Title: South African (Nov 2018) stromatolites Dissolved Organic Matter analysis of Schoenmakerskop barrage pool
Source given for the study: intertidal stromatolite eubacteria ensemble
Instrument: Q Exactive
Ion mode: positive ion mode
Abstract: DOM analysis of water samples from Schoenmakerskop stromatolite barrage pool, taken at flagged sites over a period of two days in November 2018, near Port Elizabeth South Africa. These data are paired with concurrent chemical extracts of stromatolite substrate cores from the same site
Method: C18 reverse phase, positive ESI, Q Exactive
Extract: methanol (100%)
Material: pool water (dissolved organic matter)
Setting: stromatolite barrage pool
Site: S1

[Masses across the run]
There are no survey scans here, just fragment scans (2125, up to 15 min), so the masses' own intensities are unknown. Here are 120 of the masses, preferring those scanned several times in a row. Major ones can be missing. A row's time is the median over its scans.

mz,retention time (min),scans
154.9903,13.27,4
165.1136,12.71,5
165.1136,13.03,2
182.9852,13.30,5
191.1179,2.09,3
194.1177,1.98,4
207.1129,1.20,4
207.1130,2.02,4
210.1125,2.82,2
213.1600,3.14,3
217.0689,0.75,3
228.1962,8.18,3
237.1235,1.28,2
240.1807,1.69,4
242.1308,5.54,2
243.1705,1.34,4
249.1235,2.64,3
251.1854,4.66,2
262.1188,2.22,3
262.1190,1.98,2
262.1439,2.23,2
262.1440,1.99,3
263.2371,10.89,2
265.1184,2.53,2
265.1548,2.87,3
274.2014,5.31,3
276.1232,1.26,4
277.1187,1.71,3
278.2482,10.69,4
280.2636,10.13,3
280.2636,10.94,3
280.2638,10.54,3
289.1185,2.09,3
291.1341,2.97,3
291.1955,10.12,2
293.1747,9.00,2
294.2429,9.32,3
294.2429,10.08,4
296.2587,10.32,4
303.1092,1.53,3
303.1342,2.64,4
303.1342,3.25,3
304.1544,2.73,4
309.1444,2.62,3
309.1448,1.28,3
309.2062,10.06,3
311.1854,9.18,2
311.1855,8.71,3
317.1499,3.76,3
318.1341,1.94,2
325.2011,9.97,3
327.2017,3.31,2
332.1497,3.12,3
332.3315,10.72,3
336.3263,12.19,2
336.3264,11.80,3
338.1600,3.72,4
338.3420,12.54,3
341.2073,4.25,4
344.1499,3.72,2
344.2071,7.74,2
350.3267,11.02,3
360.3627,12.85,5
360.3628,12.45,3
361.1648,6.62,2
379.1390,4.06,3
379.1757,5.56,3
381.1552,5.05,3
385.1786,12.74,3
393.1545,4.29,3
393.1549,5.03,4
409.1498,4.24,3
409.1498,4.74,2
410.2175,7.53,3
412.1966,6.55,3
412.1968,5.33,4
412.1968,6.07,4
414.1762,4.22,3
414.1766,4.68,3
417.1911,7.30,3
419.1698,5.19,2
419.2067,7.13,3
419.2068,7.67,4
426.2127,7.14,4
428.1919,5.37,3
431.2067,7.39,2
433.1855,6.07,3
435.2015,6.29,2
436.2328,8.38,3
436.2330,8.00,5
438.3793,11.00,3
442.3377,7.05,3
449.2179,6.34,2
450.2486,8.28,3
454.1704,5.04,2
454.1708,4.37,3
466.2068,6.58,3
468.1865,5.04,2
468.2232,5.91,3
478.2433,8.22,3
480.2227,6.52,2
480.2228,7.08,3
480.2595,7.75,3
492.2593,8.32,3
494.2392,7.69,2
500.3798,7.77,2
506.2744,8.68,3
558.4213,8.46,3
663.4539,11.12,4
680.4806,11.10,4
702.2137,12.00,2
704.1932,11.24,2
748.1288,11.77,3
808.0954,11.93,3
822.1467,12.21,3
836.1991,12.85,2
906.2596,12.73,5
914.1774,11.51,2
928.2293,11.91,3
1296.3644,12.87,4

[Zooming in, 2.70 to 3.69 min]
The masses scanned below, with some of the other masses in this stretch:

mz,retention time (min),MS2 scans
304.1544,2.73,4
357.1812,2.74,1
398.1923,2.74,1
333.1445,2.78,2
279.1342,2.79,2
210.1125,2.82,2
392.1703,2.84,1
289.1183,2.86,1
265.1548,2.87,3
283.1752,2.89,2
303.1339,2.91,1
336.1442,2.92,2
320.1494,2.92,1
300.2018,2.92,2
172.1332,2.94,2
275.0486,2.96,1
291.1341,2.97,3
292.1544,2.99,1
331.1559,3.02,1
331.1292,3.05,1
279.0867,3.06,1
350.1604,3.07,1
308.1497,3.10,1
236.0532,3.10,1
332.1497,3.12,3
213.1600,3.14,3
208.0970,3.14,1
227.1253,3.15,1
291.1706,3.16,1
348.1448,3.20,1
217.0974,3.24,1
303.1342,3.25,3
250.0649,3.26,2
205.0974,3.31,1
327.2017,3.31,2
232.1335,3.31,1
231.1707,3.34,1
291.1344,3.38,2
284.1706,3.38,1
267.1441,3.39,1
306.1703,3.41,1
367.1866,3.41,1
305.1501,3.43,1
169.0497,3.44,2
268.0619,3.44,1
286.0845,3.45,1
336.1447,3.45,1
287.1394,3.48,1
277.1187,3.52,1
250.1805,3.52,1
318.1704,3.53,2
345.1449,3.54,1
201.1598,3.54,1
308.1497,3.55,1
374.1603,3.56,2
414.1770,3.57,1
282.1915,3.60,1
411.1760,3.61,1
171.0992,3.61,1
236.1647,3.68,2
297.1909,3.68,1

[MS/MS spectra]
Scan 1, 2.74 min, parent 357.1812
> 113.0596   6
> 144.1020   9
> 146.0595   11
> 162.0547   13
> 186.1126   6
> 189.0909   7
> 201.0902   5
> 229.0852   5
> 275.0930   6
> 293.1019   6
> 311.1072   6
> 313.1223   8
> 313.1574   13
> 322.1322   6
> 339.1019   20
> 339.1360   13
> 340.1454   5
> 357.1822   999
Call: By mass alone: 144.1020 C7H14NO2+, 113.0596 C6H9O2+. Formula: undetermined. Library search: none.

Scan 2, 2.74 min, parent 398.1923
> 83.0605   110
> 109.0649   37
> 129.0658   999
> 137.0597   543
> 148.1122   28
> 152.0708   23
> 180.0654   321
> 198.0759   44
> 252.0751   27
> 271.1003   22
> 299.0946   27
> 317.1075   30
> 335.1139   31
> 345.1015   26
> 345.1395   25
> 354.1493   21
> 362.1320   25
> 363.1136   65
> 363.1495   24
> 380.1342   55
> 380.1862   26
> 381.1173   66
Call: Candidate ion formulas, none certain: C18H28N3O7+ 0.77. If right, neutral C18H27N3O7, [M+H]+. If C18H28N3O7+: peaks explained: 198.0759 C9H12NO4+, 180.0654 C9H10NO3+, 137.0597 C8H9O2+, 129.0658 C5H9N2O2+, 83.0605 C4H7N2+. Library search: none.

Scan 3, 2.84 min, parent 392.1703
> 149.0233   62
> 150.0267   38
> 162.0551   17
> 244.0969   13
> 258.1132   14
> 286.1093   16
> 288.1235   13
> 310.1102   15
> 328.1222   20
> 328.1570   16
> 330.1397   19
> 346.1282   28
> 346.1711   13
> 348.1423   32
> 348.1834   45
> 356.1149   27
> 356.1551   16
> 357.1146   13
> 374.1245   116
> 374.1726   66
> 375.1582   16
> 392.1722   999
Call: Losses from the precursor: C2H6O to 346.1282. Formula: undetermined. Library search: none.

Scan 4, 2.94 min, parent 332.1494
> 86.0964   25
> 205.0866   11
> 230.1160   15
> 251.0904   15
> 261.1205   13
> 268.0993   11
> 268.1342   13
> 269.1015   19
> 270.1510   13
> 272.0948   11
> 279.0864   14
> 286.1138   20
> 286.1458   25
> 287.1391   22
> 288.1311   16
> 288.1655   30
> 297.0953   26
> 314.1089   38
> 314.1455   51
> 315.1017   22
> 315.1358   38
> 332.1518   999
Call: Losses from the precursor: CH2O2 + H2O to 268.1342. By mass alone: 86.0964 C5H12N+. Formula: undetermined. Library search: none.

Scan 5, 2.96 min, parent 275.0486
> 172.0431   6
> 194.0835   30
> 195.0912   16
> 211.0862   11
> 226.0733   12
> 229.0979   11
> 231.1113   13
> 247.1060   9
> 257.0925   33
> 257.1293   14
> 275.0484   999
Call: The ion is C13H11N2O3S+.

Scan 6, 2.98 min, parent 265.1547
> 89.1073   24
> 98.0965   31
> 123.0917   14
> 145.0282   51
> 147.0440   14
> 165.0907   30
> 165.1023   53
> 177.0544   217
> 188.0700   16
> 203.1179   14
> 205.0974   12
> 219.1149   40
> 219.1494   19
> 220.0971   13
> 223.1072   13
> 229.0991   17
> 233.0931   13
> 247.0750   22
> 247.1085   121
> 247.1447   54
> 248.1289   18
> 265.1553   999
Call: [M+H]+ of C14H20N2O3, probably Feruloylputrescine, COc1cc(C=CC(=O)NCCCCN)ccc1O. (p = 0.71). Likely class: Cinnamic acids and derivatives.
Possible structures for C14H20N2O3 [M+H]+ (probability): Feruloylputrescine, COc1cc(C=CC(=O)NCCCCN)ccc1O, p=71%; COc1ccc(C=CC(=O)NCCCCN)cc1O, p=3%; something else, p=26%
Annotated peaks: 89.1073 C4H13N2+; 98.0965 C6H12N+; 123.0917 C7H11N2+; 145.0282 C9H5O2+; 147.0440 C9H7O2+ coumaroyl acylium; 165.0907 C10H13O2+; 165.1023 C9H13N2O+; 177.0544 C10H9O3+ feruloyl acylium; 188.0700 C11H10NO2+; 203.1179 C12H15N2O+ (C2H6O2 lost); 205.0974 C11H13N2O2+ (C3H8O lost); 219.1494 C13H19N2O+ (CH2O2 lost); 220.0971 C12H14NO3+ (C2H7N lost); 223.1072 C11H15N2O3+ (C3H6 lost); 247.1447 C14H19N2O2+ (H2O lost); 248.1289 C14H18NO3+ (NH3 lost); 265.1553 precursor

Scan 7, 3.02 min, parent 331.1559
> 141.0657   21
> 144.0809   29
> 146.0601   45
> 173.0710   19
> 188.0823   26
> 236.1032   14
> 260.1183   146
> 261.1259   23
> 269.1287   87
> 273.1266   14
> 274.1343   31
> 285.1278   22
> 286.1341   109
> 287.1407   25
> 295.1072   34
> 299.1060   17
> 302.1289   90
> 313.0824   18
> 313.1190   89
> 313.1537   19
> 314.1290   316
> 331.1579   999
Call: Losses from the precursor: NH3 to 314.1290, CH3NO to 286.1341. Candidate ion formulas, none certain: C20H19N4O+ 0.85. If right, neutral C20H18N4O, [M+H]+. If C20H19N4O+: assigned product ions: 314.1290 C20H16N3O+, 302.1289 C19H16N3O+, 286.1341 C19H16N3+, 274.1343 C18H16N3+, 260.1183 C17H14N3+, 188.0823 C10H10N3O+, 173.0710 C10H9N2O+, 146.0601 C9H8NO+, 144.0809 C10H10N+. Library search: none.

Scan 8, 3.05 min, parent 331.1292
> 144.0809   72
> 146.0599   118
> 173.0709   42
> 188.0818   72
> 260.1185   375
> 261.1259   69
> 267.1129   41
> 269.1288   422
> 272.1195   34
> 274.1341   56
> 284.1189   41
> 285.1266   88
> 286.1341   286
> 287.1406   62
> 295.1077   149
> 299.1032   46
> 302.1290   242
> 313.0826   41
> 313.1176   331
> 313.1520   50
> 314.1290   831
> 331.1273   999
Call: Ion formula probably C17H19N2O5+. This scan alone may not settle the call.

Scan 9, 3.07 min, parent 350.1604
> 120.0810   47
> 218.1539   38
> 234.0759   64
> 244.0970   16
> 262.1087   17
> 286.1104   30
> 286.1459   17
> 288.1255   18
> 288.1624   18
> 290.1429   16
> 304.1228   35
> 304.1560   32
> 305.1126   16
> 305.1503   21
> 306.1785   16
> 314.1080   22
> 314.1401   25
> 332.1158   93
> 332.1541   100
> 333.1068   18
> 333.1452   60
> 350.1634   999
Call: Losses from the precursor: 2 H2O to 314.1401. By mass alone: 120.0810 C8H10N+. Formula: undetermined. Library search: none.

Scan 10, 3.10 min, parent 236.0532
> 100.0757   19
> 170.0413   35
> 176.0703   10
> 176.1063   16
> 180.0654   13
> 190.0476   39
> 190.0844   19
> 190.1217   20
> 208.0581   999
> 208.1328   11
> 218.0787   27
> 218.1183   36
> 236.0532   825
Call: Losses from the precursor: CO to 208.0581. Candidate ion formulas, none certain: C9H11NNaO5+ 0.24. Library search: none.

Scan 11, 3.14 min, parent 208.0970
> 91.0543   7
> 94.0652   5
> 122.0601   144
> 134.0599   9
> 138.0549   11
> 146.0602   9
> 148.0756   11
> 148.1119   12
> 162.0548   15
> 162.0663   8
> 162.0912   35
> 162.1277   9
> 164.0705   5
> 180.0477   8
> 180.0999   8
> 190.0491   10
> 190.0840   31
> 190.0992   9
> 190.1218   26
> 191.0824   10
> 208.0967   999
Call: Likely formula C11H13NO3 ([M+H]+, ion C11H14NO3+). (p = 0.76).
Annotated peaks: 91.0543 C7H7+; 122.0601 C7H8NO+ (C4H6O2 lost); 134.0599 C8H8NO+ (C3H6O2 lost); 138.0549 C7H8NO2+ (C4H6O lost); 146.0602 C9H8NO+ (C2H6O2 lost); 148.0756 C9H10NO+ (C2H4O2 lost); 162.0548 C9H8NO2+ (C2H6O lost); 162.0912 C10H12NO+ (CH2O2 lost); 208.0967 precursor

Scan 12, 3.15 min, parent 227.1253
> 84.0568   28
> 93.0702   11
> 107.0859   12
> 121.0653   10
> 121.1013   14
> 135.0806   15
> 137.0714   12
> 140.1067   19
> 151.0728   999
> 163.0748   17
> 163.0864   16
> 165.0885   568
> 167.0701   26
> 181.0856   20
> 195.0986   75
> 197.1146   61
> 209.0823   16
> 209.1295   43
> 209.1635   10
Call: Candidate ion formulas, none certain: C10H20NaO4+ 0.18. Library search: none.

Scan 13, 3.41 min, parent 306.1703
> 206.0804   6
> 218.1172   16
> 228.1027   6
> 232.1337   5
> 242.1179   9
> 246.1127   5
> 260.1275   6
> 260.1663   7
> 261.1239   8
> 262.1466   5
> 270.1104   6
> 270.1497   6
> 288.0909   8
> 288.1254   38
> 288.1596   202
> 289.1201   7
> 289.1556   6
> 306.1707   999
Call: Likely formula C17H23NO4 ([M+H]+, ion C17H24NO4+). (p = 0.85).
Annotated peaks: 218.1172 C13H16NO2+ (C4H8O2 lost); 242.1179 C15H16NO2+; 288.1596 C17H22NO3+ (H2O lost); 306.1707 precursor

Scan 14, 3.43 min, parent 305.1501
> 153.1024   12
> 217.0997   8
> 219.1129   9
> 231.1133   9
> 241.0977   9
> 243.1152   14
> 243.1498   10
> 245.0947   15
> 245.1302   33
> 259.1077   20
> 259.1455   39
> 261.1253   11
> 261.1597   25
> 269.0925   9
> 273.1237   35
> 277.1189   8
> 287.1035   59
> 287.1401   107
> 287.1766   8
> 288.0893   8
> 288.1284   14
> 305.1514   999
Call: Losses from the precursor: H2O to 287.1401, CH4O to 273.1237, CO2 to 261.1597, CH2O2 to 259.1455. By mass alone: 153.1024 C8H13N2O+. Formula: undetermined. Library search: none.

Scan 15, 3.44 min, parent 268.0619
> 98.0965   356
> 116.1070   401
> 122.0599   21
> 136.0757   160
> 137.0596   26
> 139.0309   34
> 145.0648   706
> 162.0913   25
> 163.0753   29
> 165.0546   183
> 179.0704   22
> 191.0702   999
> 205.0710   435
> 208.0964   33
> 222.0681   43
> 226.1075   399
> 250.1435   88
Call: Ion C10H13F3NO2S+; neutral C10H12F3NO2S, RDBE 4; structure open.
Annotated peaks: 98.0965 C6H12N+; 136.0757 C8H10NO+; 145.0648 C10H9O+; 165.0546 C7H11F2S+; 191.0702 C9H13F2S+ (CFNO2 lost); 205.0710 C9H10F3NO+•

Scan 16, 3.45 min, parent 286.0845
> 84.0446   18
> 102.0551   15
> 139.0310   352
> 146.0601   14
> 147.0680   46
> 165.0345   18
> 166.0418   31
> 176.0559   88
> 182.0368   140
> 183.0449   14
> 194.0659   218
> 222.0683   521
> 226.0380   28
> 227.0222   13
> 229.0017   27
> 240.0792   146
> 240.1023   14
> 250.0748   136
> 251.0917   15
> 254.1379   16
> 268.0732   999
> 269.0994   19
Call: Likely formula C13H16ClNO4 ([M+H]+, ion C13H17ClNO4+). (p = 0.99).
Annotated peaks: 139.0310 C8H8Cl+; 182.0368 C9H9ClNO+; 222.0683 C12H13ClNO+ (CH2O2 + H2O lost); 240.0792 C12H15ClNO2+ (CH2O2 lost); 268.0732 C13H15ClNO3+ (H2O lost)

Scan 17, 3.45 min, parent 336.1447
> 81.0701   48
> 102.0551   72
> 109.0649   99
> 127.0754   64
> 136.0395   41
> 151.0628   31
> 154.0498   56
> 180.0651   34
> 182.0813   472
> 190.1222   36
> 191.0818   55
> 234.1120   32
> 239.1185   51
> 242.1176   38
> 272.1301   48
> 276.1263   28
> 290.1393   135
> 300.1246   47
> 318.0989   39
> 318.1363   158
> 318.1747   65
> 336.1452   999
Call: Likely formula C17H21NO6 ([M+H]+, ion C17H22NO6+). (p = 0.94).
Annotated peaks: 81.0701 C6H9+; 102.0551 C4H8NO2+; 109.0649 C7H9O+; 127.0754 C7H11O2+; 136.0395 C7H6NO2+; 154.0498 C7H8NO3+; 180.0651 C9H10NO3+; 182.0813 C9H12NO3+; 190.1222 C12H16NO+; 234.1120 C13H16NO3+; 242.1176 C15H16NO2+ (C2H6O4 lost); 290.1393 C16H20NO4+ (CH2O2 lost); 336.1452 precursor

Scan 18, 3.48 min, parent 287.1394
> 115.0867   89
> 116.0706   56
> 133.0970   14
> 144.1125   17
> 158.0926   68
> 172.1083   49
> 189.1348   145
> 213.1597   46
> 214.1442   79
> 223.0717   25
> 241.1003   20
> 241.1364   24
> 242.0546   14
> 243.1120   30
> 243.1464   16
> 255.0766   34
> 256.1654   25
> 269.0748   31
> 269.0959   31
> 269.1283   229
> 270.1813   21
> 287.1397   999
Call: The ion is C16H19N2O3+. This scan alone may not settle the call.

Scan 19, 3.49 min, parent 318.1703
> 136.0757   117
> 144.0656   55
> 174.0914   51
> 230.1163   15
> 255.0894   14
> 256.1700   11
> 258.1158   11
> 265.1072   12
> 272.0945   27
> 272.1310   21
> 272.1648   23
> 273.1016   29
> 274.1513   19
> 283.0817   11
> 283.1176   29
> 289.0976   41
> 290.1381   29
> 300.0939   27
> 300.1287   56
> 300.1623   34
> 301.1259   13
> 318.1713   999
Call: Ion formula probably C18H24NO4+.

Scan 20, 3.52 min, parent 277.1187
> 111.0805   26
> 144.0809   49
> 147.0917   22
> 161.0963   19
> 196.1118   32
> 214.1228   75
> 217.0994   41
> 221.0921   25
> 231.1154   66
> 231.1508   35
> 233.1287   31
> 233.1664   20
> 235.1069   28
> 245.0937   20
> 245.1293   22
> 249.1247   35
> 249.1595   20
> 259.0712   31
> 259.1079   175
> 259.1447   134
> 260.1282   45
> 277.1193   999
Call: The ion is C14H17N2O4+.

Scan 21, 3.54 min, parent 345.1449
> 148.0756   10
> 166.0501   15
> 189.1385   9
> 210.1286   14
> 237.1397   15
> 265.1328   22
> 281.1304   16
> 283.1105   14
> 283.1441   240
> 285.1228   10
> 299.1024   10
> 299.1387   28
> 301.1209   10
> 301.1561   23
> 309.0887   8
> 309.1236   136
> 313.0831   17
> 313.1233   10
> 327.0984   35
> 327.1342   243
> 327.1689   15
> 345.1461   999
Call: The ion is C18H21N2O5+. (p = 0.98).
Annotated peaks: 148.0756 C9H10NO+; 166.0501 C8H8NO3+; 210.1286 C15H16N+; 265.1328 C17H17N2O+ (CH4O4 lost); 283.1441 C17H19N2O2+ (CH2O3 lost); 285.1228 C16H17N2O3+ (C2H4O2 lost); 299.1024 C16H15N2O4+ (C2H6O lost); 299.1387 C17H19N2O3+ (CH2O2 lost); 309.1236 C18H17N2O3+ (2 H2O lost); 327.1342 C18H19N2O4+ (H2O lost); 345.1461 precursor

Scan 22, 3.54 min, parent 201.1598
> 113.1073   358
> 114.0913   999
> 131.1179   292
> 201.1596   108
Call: Likely formula C10H20N2O2 ([M+H]+, ion C10H21N2O2+). (p = 0.98).
Annotated peaks: 113.1073 C6H13N2+ (C4H8O2 lost); 114.0913 C6H12NO+ (C4H9NO lost); 131.1179 C6H15N2O+ (C4H6O lost); 201.1596 precursor

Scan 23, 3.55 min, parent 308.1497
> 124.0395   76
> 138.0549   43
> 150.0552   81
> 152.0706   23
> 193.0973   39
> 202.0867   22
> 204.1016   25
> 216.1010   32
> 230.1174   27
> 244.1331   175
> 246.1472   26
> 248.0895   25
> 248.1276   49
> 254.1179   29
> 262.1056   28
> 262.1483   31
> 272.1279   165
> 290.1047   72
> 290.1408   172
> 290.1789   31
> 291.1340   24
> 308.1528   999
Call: Losses from the precursor: 2 H2O to 272.1279, 3 H2O to 254.1179, C2H4O2 to 248.1276, CH2O2 + H2O to 244.1331. By mass alone: 152.0706 C8H10NO2+, 138.0549 C7H8NO2+, 124.0395 C6H6NO2+. Formula: undetermined. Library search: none.

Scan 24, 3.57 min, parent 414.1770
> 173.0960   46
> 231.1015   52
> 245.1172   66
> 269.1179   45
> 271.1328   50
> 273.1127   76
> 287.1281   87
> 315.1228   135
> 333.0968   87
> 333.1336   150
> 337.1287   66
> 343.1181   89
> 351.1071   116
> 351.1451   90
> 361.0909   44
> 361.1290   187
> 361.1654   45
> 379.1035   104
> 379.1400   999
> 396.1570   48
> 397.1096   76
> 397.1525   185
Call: Likely formula C19H24O9 ([M+NH4]+, ion C19H28NO9+).

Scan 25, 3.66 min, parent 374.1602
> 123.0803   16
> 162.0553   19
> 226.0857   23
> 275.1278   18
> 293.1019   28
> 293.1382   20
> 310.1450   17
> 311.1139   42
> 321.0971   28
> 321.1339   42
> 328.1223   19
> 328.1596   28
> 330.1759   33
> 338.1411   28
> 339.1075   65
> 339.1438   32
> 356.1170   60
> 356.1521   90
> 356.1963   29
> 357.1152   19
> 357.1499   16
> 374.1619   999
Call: Ion formula probably C20H24NO6+. This scan alone may not settle the call.

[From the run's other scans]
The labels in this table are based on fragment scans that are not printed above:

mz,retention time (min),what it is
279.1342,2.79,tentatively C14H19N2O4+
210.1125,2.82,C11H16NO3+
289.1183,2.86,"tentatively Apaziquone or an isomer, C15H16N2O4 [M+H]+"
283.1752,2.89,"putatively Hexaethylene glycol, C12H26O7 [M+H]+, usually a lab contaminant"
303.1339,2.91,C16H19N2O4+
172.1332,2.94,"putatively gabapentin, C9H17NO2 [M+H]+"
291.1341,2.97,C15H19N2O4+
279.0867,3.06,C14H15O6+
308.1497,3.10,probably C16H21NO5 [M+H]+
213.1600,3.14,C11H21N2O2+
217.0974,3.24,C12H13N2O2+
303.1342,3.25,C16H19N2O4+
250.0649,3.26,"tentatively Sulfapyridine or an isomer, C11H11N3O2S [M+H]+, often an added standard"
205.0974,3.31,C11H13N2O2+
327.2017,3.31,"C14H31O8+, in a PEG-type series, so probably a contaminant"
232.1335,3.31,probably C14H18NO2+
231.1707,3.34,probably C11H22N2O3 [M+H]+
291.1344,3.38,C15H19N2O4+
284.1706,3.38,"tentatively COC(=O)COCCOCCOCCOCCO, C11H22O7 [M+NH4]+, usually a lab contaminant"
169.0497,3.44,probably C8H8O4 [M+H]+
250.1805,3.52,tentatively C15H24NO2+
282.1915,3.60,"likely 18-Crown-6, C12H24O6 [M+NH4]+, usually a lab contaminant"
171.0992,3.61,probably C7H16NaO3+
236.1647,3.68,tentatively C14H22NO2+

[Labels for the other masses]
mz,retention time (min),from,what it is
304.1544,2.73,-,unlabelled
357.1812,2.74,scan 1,unlabelled
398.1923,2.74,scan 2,unlabelled
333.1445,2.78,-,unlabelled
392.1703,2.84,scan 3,unlabelled
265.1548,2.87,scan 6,"likely Feruloylputrescine, C14H20N2O3 [M+H]+"
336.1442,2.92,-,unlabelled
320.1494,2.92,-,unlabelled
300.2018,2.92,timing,"probably [M+NH4]+ of the molecule that gives 283.1752 (putatively Hexaethylene glycol), usually a lab contaminant"
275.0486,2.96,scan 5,probably C13H11N2O3S+
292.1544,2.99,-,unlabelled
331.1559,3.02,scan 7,unlabelled
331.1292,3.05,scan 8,tentatively C17H19N2O5+
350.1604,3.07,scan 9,unlabelled
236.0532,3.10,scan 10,unlabelled
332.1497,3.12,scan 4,unlabelled
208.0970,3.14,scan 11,probably C11H13NO3 [M+H]+
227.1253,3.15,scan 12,unlabelled
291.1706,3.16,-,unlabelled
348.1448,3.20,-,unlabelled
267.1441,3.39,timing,"probably [M+H]+ of the molecule that gives 284.1706 (tentatively COC(=O)COCCOCCOCCOCCO), usually a lab contaminant"
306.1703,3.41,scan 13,probably C17H23NO4 [M+H]+
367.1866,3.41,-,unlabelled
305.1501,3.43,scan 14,unlabelled
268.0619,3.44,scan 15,C10H13F3NO2S+
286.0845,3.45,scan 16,probably C13H16ClNO4 [M+H]+
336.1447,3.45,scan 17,probably C17H21NO6 [M+H]+
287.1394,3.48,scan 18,probably C16H19N2O3+
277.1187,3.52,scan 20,probably C14H17N2O4+
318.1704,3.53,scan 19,tentatively C18H24NO4+
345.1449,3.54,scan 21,C18H21N2O5+
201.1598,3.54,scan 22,probably C10H20N2O2 [M+H]+
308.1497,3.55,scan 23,unlabelled
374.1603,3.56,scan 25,tentatively C20H24NO6+
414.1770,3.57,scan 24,probably C19H24O9 [M+NH4]+
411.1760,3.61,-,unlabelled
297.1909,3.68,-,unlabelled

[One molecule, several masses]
- At 2.89 min, 2 masses probably come from one molecule, putatively Hexaethylene glycol (C12H26O7), usually a lab contaminant: 283.1752 [M+H]+ and 300.2018 [M+NH4]+.
- At 3.38 min, 2 masses probably come from one molecule, tentatively COC(=O)COCCOCCOCCOCCO (C11H22O7), usually a lab contaminant: 284.1706 [M+NH4]+ and 267.1441 [M+H]+.